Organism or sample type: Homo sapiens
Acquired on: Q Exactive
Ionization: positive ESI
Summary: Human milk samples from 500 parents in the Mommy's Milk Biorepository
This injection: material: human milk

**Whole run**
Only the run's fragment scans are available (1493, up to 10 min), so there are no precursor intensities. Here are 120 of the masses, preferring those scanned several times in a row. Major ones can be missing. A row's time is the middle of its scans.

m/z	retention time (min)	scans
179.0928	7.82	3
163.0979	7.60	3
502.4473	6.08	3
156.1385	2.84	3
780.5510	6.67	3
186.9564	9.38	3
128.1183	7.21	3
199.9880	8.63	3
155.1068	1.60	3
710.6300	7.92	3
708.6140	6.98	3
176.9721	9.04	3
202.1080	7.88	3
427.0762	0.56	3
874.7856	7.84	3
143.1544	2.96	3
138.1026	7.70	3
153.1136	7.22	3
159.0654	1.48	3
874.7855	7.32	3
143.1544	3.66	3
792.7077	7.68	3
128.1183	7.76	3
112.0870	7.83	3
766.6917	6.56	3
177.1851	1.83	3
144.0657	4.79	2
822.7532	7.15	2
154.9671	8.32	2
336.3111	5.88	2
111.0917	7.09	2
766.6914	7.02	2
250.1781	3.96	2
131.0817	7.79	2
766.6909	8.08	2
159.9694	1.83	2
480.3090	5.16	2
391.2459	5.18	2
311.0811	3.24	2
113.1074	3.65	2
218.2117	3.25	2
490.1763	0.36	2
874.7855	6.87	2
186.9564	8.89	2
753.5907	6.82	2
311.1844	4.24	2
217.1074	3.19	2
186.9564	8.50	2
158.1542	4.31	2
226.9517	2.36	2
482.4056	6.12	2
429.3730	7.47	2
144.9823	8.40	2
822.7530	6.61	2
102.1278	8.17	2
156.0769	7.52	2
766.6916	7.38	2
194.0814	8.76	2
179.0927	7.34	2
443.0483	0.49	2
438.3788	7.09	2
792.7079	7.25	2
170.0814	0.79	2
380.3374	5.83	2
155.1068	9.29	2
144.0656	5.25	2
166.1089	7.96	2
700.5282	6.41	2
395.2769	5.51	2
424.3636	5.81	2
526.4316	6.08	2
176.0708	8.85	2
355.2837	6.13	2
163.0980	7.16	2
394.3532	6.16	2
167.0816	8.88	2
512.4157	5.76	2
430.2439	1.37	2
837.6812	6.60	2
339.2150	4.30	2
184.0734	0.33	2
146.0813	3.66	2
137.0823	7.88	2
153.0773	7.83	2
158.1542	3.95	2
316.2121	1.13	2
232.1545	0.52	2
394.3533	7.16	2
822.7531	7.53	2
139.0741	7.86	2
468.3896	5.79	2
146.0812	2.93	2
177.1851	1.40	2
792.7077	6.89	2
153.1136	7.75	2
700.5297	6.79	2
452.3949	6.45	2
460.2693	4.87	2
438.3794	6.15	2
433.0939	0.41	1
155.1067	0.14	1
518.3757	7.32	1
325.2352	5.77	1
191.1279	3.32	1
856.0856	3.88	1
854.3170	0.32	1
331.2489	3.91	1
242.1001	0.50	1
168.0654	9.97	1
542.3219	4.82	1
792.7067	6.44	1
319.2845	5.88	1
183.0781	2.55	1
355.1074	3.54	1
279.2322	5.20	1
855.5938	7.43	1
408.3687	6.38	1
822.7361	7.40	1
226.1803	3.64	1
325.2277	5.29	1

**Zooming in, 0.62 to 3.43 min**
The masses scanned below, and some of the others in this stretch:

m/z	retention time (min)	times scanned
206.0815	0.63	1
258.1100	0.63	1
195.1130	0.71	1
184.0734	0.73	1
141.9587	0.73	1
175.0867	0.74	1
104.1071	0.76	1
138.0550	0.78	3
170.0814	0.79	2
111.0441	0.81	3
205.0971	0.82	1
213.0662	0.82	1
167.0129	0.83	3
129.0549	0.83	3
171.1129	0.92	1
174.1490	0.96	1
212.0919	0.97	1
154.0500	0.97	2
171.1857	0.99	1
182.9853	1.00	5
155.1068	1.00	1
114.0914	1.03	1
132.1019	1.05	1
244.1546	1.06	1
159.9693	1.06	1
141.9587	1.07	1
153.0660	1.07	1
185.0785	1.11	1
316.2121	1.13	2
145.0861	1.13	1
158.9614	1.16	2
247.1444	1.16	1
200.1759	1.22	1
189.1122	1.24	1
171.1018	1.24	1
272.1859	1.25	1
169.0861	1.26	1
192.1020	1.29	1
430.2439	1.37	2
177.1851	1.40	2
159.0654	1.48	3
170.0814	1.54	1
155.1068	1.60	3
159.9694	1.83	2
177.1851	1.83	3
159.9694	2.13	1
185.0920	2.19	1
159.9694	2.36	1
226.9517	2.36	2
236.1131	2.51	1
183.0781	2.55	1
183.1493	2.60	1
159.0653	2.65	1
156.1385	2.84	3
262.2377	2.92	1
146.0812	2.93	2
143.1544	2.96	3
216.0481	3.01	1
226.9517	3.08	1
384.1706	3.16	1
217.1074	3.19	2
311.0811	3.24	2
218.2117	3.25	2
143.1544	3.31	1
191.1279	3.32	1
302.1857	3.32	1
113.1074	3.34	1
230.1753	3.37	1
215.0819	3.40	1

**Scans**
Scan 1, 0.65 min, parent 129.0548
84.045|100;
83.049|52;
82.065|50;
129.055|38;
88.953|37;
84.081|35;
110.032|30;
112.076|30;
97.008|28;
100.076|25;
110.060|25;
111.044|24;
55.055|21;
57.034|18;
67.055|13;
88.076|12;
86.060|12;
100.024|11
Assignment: Mass differences fit H2O to 111.044, CH2O2 to 83.049, C2H2O3 to 55.055. By mass alone: 111.044 C6H7O2+, 84.045 C4H6NO+, 83.049 C5H7O+, 67.055 C5H7+. Possible markers: 84.045 (glutamate or glutamine fragment).

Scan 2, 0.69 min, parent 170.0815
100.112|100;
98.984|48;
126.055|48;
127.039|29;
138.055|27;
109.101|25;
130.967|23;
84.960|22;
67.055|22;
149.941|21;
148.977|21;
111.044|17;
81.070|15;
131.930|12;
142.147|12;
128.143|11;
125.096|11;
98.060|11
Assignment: Ion formula C8H12NO3+; adduct and structure open. A better scan would help confirm this. Some main peaks are unassigned, so the spectrum may be mixed.

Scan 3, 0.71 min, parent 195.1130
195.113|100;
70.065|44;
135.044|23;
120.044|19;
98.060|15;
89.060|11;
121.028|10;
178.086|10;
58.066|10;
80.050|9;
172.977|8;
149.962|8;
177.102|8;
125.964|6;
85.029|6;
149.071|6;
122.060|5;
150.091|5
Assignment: [M+H]+ of C10H14N2O2; a weak lead is O=C1C2CCCN2C(=O)C2CCCN12 or something close to it.
Fragment ions: 58.066 = C3H8N+ | 70.065 = C4H8N+ | 80.050 = C5H6N+ | 85.029 = C4H5O2+ | 98.060 = C5H8NO+ loss of C5H7NO | 120.044 = C7H6NO+ loss of C3H9NO | 121.028 = C7H5O2+ loss of C3H10N2 | 122.060 = C7H8NO+ loss of C3H7NO | 135.044 = C8H7O2+ loss of C2H8N2 | 149.071 = C8H9N2O+ loss of C2H6O | 150.091 = C9H12NO+ loss of CH3NO | 177.102 = C10H13N2O+ loss of H2O | 178.086 = C10H12NO2+ loss of NH3 | 195.113 = C10H15N2O2+ (precursor)

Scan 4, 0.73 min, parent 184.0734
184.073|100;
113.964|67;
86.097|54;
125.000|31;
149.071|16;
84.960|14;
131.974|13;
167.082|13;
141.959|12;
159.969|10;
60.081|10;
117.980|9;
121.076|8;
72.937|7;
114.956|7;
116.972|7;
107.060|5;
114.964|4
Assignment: Ion formula C5H15NO4P+; adduct and structure open.

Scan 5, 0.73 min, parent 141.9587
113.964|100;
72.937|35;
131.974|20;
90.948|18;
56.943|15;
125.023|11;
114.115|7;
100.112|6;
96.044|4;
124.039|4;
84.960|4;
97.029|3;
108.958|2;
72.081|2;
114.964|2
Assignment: Likely inorganic or metal-containing ion.

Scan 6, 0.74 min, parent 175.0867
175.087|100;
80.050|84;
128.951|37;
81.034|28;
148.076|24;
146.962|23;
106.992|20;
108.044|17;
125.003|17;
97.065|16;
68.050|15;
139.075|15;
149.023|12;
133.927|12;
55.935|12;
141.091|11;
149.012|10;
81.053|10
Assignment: Tentative composition C10H11N2O+.

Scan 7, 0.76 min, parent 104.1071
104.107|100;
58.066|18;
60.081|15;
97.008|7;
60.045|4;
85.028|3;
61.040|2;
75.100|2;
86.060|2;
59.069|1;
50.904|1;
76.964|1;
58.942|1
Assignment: Likely Choline, C[N+](C)(C)CCO (C5H14NO, [M]+). Class: Organonitrogen compounds. A better scan would help confirm this.
Fragment ions: 58.066 = C3H8N+ dimethyliminium | 60.045 = C2H6NO+ loss of C3H8 | 60.081 = C3H10N+ protonated trimethylamine | 104.107 = C5H14NO+ (precursor)
Ranked candidates for C5H14NO [M]+: Choline, C[N+](C)(C)CCO, p=0.86 | not listed, p=0.14

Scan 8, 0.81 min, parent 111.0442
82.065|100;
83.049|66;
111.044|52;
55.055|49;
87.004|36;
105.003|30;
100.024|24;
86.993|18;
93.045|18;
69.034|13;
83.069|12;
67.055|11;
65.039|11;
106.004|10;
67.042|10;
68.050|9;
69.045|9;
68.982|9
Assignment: C6H7O2+; most likely C6H6O2 as [M+H]+. No structure assigned.

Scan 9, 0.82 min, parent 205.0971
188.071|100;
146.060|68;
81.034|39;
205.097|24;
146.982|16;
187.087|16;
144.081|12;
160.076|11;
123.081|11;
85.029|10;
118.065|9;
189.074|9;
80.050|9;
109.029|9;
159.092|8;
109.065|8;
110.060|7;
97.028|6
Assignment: [M+H]+ of C11H12N2O2; best candidate, uncertain: Tryptophan, NC(Cc1c[nH]c2ccccc12)C(=O)O.
Fragment ions: 80.050 = C5H6N+ | 81.034 = C5H5O+ | 85.029 = C4H5O2+ | 97.028 = C5H5O2+ | 109.029 = C6H5O2+ loss of C5H8N2 | 109.065 = C7H9O+ loss of C4H4N2O | 110.060 = C6H8NO+ loss of C5H5NO | 118.065 = C8H8N+ loss of C3H5NO2 | 123.081 = C8H11O+ loss of C3H2N2O | 144.081 = C10H10N+ loss of CH3NO2 | 146.060 = C9H8NO+ loss of C2H5NO | 159.092 = C10H11N2+ loss of CH2O2 | 160.076 = C10H10NO+ loss of CH3NO | 187.087 = C11H11N2O+ loss of H2O | 188.071 = C11H10NO2+ loss of NH3 | 205.097 = C11H13N2O2+ (precursor)
Ranked candidates for C11H12N2O2 [M+H]+: Tryptophan, NC(Cc1c[nH]c2ccccc12)C(=O)O, p=0.67 | not listed, p=0.33

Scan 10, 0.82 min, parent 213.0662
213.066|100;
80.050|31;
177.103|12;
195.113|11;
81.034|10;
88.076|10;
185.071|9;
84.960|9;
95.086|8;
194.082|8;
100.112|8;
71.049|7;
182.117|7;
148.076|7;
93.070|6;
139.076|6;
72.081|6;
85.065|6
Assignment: Tentative composition C12H9N2O2+. A better scan would help confirm this.

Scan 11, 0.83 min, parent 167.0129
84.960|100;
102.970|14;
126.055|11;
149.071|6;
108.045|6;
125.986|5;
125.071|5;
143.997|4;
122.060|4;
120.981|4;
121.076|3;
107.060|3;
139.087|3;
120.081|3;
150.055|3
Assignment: Probably not a sample metabolite as such: calcium adduct ion, CaC5H7N2O2+.

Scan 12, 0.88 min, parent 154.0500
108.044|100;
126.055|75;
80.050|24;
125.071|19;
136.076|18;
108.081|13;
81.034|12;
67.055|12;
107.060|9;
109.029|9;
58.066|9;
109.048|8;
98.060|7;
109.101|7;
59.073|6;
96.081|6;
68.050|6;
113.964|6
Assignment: C7H8NO3+; most likely C7H7NO3 as [M+H]+. No structure assigned.
Fragment ions: 67.055 = C5H7+ loss of C2HNO3 | 68.050 = C4H6N+ loss of C3H2O3 | 80.050 = C5H6N+ loss of C2H2O3 | 81.034 = C5H5O+ loss of C2H3NO2 | 98.060 = C5H8NO+ loss of C2O2 | 108.044 = C6H6NO+ loss of CH2O2 | 109.029 = C6H5O2+ loss of CH3NO | 126.055 = C6H8NO2+ loss of CO

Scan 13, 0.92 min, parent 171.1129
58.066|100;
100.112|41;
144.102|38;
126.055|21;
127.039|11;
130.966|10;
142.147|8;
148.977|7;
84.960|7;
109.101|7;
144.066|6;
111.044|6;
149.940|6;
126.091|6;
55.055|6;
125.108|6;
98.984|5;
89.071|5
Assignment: C8H15N2O2+; most likely C8H14N2O2 as [M+H]+. No structure assigned.
Fragment ions: 55.055 = C4H7+ | 58.066 = C3H8N+ | 89.071 = C3H9N2O+ loss of C5H6O | 100.112 = C6H14N+ loss of C2HNO2 | 111.044 = C6H7O2+ loss of C2H8N2 | 125.108 = C7H13N2+ loss of CH2O2 | 126.055 = C6H8NO2+ loss of C2H7N | 126.091 = C7H12NO+ loss of CH3NO | 144.102 = C7H14NO2+ loss of HCN

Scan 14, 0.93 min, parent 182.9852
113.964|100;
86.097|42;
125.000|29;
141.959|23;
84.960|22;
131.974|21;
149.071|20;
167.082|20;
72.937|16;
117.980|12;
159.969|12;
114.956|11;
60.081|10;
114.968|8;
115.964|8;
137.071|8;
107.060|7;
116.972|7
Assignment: Probably not a sample metabolite as such: iron adduct ion, FeC5H7N2O2+.

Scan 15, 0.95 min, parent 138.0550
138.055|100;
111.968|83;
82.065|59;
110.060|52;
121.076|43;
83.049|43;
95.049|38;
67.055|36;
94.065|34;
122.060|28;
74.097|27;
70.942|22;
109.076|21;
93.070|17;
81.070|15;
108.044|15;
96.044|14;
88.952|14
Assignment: Ion formula C7H8NO2+; adduct and structure open.
Fragment ions: 67.055 = C5H7+ loss of C2HNO2 | 82.065 = C5H8N+ loss of C2O2 | 83.049 = C5H7O+ loss of C2HNO | 94.065 = C6H8N+ loss of CO2 | 95.049 = C6H7O+ loss of HNCO | 96.044 = C5H6NO+ loss of C2H2O | 108.044 = C6H6NO+ loss of CH2O | 110.060 = C6H8NO+ loss of CO | 138.055 = C7H8NO2+ (precursor)

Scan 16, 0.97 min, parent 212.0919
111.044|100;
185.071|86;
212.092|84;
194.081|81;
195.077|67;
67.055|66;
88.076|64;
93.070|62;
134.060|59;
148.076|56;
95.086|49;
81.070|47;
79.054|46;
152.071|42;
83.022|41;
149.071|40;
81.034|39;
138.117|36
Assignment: Mass differences fit H2O to 194.081, C2H4O2 to 152.071, CH2O2 + H2O to 148.076. By mass alone: 152.071 C8H10NO2+, 111.044 C6H7O2+, 95.086 C7H11+, 93.070 C7H9+, 88.076 C4H10NO+, 81.070 C6H9+, 81.034 C5H5O+, 79.054 C6H7+, 67.055 C5H7+.

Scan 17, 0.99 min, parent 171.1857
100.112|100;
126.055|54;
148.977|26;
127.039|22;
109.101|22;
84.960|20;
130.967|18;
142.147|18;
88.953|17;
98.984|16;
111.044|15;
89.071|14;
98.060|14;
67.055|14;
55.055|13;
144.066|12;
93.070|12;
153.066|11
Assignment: C10H23N2+; most likely C10H22N2 as [M+H]+. No structure assigned. Some main peaks are unassigned, so the spectrum may be mixed.

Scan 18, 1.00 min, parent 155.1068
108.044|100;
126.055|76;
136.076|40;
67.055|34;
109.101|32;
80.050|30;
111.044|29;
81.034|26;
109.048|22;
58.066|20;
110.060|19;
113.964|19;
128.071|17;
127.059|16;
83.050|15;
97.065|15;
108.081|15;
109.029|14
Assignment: C9H15O2+; most likely C9H14O2 as [M+H]+. No structure assigned. Some main peaks are unassigned, so the spectrum may be mixed.

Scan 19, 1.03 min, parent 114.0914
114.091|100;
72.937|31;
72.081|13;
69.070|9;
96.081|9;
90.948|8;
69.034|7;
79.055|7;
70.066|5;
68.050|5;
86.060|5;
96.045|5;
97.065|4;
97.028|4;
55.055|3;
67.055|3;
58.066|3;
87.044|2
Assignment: C6H12NO+; most likely C6H11NO as [M+H]+. No structure assigned.
Fragment ions: 55.055 = C4H7+ loss of C2H5NO | 58.066 = C3H8N+ loss of C3H4O | 67.055 = C5H7+ loss of CH5NO | 68.050 = C4H6N+ loss of C2H6O | 69.034 = C4H5O+ loss of C2H7N | 69.070 = C5H9+ loss of CH3NO | 70.066 = C4H8N+ loss of C2H4O | 72.081 = C4H10N+ loss of C2H2O | 79.055 = C6H7+ loss of H2O + NH3 | 86.060 = C4H8NO+ loss of C2H4 | 96.081 = C6H10N+ loss of H2O | 97.065 = C6H9O+ loss of NH3 | 114.091 = C6H12NO+ (precursor)
Ranked candidates for C6H11NO [M+H]+: Caprolactam, OC1=NCCCCC1, p=0.13 | 3-iminohexan-2-one, CCCC(=N)C(C)=O, p=0.05 | not listed, p=0.82

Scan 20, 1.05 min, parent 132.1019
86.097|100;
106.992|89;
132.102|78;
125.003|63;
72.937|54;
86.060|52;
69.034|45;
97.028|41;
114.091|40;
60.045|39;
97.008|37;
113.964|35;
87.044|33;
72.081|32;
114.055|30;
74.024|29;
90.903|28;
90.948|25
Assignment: C6H14NO2+; most likely C6H13NO2 as [M+H]+. No structure assigned.

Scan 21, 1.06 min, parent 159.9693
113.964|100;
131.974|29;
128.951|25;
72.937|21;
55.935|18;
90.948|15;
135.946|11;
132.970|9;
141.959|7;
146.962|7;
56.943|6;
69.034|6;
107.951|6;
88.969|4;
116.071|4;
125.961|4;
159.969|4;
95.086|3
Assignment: Likely inorganic or metal-containing ion.

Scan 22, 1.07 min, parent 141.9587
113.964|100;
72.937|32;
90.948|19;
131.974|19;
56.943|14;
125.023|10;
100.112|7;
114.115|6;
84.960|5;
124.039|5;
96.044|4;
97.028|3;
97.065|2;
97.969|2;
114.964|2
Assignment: Likely inorganic or metal-containing ion.

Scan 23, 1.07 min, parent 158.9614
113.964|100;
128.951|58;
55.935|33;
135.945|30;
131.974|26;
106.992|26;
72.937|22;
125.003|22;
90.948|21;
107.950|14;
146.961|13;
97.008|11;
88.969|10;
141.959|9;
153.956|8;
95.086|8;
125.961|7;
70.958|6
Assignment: Likely salt cluster ion.

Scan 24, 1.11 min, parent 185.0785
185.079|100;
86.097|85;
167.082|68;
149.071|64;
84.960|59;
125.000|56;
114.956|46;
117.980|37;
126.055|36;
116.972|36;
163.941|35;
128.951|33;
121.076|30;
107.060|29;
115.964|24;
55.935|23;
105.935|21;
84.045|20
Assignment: By mass alone: 126.055 C6H8NO2+, 121.076 C7H9N2+, 107.060 C6H7N2+.

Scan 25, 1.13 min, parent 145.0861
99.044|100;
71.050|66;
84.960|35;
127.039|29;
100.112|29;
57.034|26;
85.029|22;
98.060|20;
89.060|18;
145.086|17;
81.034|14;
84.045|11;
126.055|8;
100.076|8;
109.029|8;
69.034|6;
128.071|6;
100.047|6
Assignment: C7H13O3+; most likely C7H12O3 as [M+H]+. No structure assigned.
Fragment ions: 57.034 = C3H5O+ loss of C4H8O2 | 69.034 = C4H5O+ loss of C3H8O2 | 71.050 = C4H7O+ loss of C3H6O2 | 81.034 = C5H5O+ | 85.029 = C4H5O2+ loss of C3H8O | 89.060 = C4H9O2+ loss of C3H4O | 99.044 = C5H7O2+ loss of C2H6O | 145.086 = C7H13O3+ (precursor)

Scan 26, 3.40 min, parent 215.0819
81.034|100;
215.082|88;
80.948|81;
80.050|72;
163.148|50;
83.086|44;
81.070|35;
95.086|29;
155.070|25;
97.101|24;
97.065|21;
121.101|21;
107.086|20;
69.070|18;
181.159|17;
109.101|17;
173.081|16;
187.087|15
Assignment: Ion formula C12H11N2O2+; adduct and structure open. A better scan would help confirm this.

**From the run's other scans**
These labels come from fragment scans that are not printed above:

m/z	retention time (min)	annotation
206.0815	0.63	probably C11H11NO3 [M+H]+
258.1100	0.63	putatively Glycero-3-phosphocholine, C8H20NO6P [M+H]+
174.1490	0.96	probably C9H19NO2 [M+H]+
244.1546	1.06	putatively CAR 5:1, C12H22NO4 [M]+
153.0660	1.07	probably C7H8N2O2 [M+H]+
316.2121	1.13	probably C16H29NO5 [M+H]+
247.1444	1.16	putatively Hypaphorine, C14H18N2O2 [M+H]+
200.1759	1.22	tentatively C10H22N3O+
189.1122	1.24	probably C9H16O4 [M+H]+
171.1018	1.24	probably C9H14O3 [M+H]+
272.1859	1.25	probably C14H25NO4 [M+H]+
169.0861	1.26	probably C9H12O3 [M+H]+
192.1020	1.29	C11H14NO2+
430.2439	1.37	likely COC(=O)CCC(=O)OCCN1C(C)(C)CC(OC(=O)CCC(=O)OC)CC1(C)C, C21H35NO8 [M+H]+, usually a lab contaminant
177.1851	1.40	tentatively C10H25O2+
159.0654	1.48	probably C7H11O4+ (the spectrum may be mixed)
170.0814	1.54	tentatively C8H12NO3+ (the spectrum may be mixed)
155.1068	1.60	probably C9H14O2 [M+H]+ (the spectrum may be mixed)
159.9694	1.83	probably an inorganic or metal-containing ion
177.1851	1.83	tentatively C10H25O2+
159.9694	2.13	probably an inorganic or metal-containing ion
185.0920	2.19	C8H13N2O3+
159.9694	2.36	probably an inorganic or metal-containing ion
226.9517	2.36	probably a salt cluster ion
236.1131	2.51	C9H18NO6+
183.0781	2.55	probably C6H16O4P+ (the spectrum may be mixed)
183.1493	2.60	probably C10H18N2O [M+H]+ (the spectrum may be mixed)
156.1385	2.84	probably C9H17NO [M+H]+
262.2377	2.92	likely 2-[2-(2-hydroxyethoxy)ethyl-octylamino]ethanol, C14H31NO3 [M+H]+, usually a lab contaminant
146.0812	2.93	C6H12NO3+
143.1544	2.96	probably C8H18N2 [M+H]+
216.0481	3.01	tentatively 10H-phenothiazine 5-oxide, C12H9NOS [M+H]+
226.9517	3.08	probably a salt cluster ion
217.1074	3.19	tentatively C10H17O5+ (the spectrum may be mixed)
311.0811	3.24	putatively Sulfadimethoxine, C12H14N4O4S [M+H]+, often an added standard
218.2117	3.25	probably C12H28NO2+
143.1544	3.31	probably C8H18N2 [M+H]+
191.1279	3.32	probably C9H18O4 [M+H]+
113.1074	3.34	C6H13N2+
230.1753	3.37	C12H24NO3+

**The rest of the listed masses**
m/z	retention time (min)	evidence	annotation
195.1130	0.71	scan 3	tentatively O=C1C2CCCN2C(=O)C2CCCN12 or an isomer, C10H14N2O2 [M+H]+
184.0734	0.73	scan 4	probably C5H15NO4P+
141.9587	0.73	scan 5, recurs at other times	probably an inorganic or metal-containing ion (perhaps background, or a peak's tail)
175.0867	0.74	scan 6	tentatively C10H11N2O+
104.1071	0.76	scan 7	likely Choline, C5H14NO [M]+
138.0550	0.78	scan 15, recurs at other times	C7H8NO2+ (perhaps background, or a peak's tail)
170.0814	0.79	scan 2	probably C8H12NO3+ (the spectrum may be mixed)
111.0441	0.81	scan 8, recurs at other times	probably C6H6O2 [M+H]+ (perhaps background, or a peak's tail)
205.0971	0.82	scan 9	tentatively Tryptophan, C11H12N2O2 [M+H]+
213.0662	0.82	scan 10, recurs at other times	tentatively C12H9N2O2+ (perhaps background, or a peak's tail)
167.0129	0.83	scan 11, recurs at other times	probably a calcium adduct ion (perhaps background, or a peak's tail)
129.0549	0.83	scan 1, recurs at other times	no label (perhaps background, or a peak's tail)
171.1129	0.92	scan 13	probably C8H14N2O2 [M+H]+
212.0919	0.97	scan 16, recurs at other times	no label (perhaps background, or a peak's tail)
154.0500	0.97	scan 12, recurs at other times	probably C7H7NO3 [M+H]+ (perhaps background, or a peak's tail)
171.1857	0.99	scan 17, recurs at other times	probably C10H22N2 [M+H]+ (the spectrum may be mixed) (perhaps background, or a peak's tail)
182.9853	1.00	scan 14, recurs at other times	probably an iron adduct ion (perhaps background, or a peak's tail)
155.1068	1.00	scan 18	probably C9H14O2 [M+H]+ (the spectrum may be mixed)
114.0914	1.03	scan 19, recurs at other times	probably C6H11NO [M+H]+ (perhaps background, or a peak's tail)
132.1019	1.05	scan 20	probably C6H13NO2 [M+H]+
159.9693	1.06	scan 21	probably an inorganic or metal-containing ion
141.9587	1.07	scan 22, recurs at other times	probably an inorganic or metal-containing ion (perhaps background, or a peak's tail)
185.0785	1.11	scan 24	no label
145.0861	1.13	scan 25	probably C7H12O3 [M+H]+
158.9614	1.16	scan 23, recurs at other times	probably a salt cluster ion (perhaps background, or a peak's tail)
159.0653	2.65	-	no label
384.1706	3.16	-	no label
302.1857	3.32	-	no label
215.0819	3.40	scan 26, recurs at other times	probably C12H11N2O2+ (perhaps background, or a peak's tail)